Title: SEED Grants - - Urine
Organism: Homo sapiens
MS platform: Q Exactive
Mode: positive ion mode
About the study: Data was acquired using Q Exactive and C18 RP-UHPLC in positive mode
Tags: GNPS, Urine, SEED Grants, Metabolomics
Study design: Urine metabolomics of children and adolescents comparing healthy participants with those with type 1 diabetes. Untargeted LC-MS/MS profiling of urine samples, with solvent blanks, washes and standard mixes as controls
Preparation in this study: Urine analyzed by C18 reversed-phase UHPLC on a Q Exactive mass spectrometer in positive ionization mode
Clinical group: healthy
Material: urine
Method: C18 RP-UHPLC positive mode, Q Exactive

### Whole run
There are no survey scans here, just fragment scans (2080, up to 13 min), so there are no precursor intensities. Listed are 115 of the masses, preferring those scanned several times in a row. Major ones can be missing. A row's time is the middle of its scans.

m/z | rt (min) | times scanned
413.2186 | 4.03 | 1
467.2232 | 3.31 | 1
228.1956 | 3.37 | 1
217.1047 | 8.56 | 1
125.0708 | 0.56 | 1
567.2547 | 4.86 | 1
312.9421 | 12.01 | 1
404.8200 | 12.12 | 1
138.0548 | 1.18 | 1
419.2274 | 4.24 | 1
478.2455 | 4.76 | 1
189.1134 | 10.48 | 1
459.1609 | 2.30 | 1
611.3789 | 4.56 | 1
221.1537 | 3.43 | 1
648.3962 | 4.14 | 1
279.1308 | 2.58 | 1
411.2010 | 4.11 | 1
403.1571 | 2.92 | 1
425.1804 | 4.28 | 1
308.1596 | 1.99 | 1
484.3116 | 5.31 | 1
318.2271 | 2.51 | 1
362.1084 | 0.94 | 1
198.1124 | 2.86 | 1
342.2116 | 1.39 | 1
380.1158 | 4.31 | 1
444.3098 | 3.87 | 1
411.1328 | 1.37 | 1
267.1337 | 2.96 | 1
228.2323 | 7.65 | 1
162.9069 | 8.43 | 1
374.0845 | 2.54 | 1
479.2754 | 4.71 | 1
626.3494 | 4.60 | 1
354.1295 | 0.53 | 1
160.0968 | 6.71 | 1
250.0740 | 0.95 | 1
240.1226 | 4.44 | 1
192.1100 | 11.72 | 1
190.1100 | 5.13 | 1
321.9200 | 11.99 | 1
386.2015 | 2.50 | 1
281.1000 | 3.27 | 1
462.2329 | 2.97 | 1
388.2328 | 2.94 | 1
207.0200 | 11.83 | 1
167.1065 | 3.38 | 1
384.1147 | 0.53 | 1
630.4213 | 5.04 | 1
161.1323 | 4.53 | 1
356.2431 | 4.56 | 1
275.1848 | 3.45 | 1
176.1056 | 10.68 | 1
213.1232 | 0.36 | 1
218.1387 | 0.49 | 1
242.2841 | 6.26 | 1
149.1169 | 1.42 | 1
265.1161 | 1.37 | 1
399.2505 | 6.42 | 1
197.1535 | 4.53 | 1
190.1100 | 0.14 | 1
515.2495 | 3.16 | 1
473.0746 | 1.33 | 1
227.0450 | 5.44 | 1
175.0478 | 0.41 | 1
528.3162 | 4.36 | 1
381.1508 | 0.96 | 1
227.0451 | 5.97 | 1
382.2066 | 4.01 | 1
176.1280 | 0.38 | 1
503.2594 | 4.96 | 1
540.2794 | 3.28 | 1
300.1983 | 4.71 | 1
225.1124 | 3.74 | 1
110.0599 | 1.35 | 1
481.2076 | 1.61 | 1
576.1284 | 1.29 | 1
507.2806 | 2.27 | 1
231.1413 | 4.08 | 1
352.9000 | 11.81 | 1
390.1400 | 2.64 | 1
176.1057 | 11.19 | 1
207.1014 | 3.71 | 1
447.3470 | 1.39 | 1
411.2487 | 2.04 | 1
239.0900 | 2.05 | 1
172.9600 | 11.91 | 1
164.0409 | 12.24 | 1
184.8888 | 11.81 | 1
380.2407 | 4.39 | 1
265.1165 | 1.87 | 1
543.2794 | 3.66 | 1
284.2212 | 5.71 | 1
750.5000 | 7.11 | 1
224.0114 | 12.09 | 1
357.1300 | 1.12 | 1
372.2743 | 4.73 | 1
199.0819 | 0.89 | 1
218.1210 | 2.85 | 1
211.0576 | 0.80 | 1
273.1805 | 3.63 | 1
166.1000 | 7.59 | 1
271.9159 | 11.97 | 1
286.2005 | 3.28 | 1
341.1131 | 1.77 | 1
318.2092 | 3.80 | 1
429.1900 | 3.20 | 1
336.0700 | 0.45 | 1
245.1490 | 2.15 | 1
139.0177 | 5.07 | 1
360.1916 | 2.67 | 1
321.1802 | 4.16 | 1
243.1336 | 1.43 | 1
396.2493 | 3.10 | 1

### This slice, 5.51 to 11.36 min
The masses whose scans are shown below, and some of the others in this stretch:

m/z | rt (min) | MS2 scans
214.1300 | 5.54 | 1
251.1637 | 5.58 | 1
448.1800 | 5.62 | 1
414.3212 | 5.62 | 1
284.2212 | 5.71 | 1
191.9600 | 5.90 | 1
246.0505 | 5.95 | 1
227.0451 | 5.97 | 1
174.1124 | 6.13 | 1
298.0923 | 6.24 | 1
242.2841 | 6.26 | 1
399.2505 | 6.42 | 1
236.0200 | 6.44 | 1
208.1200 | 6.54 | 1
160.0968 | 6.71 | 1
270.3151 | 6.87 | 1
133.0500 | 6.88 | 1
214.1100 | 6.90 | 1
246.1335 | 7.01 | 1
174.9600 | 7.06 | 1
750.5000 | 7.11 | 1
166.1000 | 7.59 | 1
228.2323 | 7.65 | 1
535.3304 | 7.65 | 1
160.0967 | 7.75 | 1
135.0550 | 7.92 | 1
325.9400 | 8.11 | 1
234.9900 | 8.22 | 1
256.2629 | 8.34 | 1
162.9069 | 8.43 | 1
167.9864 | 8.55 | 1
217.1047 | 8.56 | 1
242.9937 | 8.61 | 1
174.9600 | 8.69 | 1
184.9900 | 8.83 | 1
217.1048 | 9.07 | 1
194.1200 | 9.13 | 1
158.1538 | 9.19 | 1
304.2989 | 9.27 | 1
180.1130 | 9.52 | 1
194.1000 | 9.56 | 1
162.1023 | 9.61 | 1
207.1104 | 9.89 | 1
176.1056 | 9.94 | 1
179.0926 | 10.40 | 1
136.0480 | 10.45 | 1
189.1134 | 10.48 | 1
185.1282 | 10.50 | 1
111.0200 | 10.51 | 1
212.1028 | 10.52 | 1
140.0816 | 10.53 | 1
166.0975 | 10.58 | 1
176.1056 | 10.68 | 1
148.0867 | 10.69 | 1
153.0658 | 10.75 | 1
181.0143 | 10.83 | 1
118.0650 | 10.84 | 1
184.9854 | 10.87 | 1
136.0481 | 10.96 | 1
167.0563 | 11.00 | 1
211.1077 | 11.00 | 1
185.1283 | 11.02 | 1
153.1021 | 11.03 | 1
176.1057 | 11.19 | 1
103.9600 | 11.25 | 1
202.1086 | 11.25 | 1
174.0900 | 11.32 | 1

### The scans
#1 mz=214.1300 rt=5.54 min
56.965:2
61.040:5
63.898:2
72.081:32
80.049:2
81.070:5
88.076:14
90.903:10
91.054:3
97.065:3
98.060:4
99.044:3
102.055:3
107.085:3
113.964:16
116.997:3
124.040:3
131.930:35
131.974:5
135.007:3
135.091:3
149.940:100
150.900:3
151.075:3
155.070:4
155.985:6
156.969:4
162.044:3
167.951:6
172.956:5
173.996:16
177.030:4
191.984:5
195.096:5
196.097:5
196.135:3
Small ions: 72.081 C4H10N+. No formula scored well. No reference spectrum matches.

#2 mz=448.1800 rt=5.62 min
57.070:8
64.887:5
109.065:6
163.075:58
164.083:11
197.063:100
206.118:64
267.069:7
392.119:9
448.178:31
Small ions: 109.065 C7H9O+, 57.070 C4H9+. No formula scored well. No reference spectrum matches.

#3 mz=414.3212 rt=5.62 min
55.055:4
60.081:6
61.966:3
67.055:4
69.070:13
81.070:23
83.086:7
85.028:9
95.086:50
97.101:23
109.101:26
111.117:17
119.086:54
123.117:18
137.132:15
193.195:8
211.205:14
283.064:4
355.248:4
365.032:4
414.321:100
Fragments: 119.086 C9H11+, 95.086 C7H11+. Ion formula C23H44NO5+; adduct and structure open.

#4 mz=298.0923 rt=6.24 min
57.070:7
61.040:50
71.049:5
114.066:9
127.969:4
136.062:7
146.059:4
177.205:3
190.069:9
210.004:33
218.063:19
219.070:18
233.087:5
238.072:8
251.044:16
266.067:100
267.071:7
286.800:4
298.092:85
Losses from the precursor: CH4O to 266.067. C14H20NO2S2+; most likely C14H19NO2S2 as [M+H]+. No structure assigned.

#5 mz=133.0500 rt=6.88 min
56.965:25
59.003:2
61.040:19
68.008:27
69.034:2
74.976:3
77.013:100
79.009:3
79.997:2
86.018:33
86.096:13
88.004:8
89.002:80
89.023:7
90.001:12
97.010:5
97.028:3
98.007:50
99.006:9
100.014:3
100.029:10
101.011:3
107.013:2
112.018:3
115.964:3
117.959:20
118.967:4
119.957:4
Small ions: 89.023 C3H5O3+. No formula scored well. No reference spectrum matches.

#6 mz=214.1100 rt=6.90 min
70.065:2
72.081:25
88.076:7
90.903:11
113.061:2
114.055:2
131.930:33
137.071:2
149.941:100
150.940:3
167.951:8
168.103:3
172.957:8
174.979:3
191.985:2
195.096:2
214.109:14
Small ions: 72.081 C4H10N+. No formula scored well. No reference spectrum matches.

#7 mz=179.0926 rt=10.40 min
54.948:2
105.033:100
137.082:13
Losses from the precursor: C2H2O to 137.082. Best ion formula, uncertain: C8H11N4O+.
Ranked candidates for C8H10N4O [M+H]+: N-(diaminomethylideneamino)benzamide, NC(N)=NNC(=O)c1ccccc1: 20% | N-[(E)-C-aminocarbonohydrazonoyl]benzamide, NN=C(N)NC(=O)c1ccccc1: 8% | something else: 72%

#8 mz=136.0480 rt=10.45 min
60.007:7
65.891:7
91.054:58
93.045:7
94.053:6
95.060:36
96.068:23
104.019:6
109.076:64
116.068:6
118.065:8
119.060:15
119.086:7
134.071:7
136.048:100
No formula scored well. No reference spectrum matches.

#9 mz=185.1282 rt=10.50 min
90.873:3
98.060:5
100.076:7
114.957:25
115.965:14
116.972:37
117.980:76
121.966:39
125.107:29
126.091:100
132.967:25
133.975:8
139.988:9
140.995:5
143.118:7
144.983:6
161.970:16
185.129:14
Losses from the precursor: C2H4O2 to 125.107. Peaks explained: 126.091 C7H12NO+, 125.107 C7H13N2+. [M+H]+ of C9H16N2O2; best candidate, uncertain: N-[3-(2-oxopyrrolidin-1-yl)propyl]acetamide, CC(=O)NCCCN1CCCC1=O. Some main peaks are unassigned, so the spectrum may be mixed.

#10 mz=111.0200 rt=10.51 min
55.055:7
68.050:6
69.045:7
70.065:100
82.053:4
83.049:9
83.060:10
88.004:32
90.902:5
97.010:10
No formula scored well. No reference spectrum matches.

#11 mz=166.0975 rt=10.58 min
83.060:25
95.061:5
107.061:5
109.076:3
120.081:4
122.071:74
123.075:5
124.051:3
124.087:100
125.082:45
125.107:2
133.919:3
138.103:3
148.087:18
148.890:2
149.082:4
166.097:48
Losses from the precursor: H2O to 148.087, C2H2O to 124.087. C8H12N3O+; most likely C8H11N3O as [M+H]+. No structure assigned.
Ranked candidates for C8H11N3O [M+H]+: N-[(2-methylpyrimidin-4-yl)methyl]acetamide, CC(=O)NCc1ccnc(C)n1: 5% | CC(=O)Cc1cnc(C)nc1N (in silico): 5% | Cc1ncc(CCC=O)c(N)n1 (in silico): 3% | something else: 87%

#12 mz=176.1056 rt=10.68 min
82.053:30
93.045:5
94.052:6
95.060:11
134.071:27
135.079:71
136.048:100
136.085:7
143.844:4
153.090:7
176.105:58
Small ions: 134.071 C7H8N3+. No formula scored well. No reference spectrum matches.

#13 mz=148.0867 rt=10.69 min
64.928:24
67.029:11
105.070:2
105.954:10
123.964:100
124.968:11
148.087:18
Best ion formula, uncertain: C8H10N3+. Some main peaks are unassigned, so the spectrum may be mixed.

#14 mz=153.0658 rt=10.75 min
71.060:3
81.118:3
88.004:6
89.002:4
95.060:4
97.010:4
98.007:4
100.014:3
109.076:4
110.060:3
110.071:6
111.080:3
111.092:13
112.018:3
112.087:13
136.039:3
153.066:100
Losses from the precursor: NH3 to 136.039, HNCO to 110.060, CO2 to 109.076. Ion formula C7H9N2O2+; adduct and structure open. A better scan would help confirm this.

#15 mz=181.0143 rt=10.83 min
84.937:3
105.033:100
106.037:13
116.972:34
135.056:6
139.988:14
Reads as inorganic or metal-containing ion. A better scan would help confirm this.

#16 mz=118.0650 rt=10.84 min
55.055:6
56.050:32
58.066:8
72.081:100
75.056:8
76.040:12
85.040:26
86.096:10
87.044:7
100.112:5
Ion formula C8H8N+; adduct and structure open. A better scan would help confirm this.

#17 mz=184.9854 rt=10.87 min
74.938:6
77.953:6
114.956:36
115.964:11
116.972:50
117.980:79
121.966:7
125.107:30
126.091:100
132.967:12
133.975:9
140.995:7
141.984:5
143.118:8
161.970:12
Reads as inorganic or metal-containing ion.

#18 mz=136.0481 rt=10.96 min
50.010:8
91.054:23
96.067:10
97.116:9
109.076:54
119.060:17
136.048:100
Best ion formula, uncertain: C4H7N3NaO+. Another ion of the same compound would help confirm this.

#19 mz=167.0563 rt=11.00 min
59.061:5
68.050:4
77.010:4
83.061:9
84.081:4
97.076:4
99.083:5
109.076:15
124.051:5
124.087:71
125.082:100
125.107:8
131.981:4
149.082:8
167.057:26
Best ion formula, uncertain: C6H7N4O2+. A better scan would help confirm this. Some main peaks are unassigned, so the spectrum may be mixed.

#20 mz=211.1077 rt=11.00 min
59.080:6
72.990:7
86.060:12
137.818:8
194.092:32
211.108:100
Ion formula C10H15N2O3+; adduct and structure open. A better scan would help confirm this.

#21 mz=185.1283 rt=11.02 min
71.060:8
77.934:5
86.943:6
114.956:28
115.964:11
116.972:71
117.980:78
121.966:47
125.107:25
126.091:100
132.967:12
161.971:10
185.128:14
Losses from the precursor: C2H4O2 to 125.107. [M+H]+ of C9H16N2O2; best candidate, uncertain: N-[3-(2-oxopyrrolidin-1-yl)propyl]acetamide, CC(=O)NCCCN1CCCC1=O. Some main peaks are unassigned, so the spectrum may be mixed.

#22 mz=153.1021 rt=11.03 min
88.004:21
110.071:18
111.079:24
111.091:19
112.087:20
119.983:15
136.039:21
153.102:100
Losses from the precursor: C2H2O to 111.091. Best ion formula, uncertain: C8H13N2O+.

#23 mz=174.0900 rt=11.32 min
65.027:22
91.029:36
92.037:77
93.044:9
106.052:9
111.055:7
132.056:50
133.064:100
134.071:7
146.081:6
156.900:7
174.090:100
Small ions: 134.071 C7H8N3+, 132.056 C7H6N3+. No formula scored well. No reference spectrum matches.

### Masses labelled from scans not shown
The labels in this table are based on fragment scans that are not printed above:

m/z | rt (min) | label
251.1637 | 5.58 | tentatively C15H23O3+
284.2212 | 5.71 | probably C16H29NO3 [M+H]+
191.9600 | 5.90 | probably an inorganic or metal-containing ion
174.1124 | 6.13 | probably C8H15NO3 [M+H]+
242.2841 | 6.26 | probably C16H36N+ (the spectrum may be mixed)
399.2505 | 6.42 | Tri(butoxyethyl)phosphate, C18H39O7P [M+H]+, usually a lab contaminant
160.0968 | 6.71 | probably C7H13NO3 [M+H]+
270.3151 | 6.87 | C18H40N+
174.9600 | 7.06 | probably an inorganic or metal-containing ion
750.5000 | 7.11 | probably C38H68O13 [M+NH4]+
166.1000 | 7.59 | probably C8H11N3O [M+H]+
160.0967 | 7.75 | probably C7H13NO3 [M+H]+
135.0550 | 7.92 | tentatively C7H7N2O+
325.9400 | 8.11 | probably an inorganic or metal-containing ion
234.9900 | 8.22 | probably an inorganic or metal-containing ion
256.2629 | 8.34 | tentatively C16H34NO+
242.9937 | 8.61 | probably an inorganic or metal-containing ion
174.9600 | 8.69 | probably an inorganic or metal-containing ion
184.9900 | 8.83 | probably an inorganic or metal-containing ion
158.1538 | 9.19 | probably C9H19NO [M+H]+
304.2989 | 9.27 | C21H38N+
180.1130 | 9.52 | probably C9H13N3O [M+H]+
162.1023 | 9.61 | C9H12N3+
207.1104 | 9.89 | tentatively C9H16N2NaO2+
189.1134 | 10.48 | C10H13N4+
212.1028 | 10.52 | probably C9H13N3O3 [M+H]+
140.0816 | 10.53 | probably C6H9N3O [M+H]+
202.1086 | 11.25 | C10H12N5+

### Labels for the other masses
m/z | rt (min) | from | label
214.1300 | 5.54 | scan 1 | not assigned
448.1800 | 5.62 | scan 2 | not assigned
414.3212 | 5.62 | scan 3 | C23H44NO5+
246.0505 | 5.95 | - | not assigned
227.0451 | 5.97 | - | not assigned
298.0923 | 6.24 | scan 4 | probably C14H19NO2S2 [M+H]+
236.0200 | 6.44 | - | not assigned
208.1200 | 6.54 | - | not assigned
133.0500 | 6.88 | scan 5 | not assigned
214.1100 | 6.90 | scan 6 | not assigned
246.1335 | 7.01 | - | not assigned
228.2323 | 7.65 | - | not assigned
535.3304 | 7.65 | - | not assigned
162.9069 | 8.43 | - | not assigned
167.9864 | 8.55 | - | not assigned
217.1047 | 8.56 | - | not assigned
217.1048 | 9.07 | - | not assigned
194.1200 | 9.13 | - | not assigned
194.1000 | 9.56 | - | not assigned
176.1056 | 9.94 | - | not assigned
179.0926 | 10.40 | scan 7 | tentatively C8H11N4O+
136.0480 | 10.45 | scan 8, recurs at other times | not assigned (perhaps background, or a peak's tail)
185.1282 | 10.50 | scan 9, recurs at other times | tentatively N-[3-(2-oxopyrrolidin-1-yl)propyl]acetamide, C9H16N2O2 [M+H]+ (the spectrum may be mixed) (perhaps background, or a peak's tail)
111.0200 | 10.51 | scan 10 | not assigned
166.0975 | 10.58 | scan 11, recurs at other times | probably C8H11N3O [M+H]+ (perhaps background, or a peak's tail)
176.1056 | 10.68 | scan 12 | not assigned
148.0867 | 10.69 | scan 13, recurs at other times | tentatively C8H10N3+ (the spectrum may be mixed) (perhaps background, or a peak's tail)
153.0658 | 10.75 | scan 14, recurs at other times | probably C7H9N2O2+ (perhaps background, or a peak's tail)
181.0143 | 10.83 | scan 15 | probably an inorganic or metal-containing ion
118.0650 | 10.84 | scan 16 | probably C8H8N+
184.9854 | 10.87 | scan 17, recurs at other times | probably an inorganic or metal-containing ion (perhaps background, or a peak's tail)
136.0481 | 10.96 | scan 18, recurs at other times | tentatively C4H7N3NaO+ (perhaps background, or a peak's tail)
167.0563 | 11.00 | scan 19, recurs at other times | tentatively C6H7N4O2+ (the spectrum may be mixed) (perhaps background, or a peak's tail)
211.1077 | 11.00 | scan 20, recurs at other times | probably C10H15N2O3+ (perhaps background, or a peak's tail)
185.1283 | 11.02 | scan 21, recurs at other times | tentatively N-[3-(2-oxopyrrolidin-1-yl)propyl]acetamide, C9H16N2O2 [M+H]+ (the spectrum may be mixed) (perhaps background, or a peak's tail)
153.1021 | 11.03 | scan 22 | tentatively C8H13N2O+
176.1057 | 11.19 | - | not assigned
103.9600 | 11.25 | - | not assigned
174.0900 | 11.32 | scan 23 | not assigned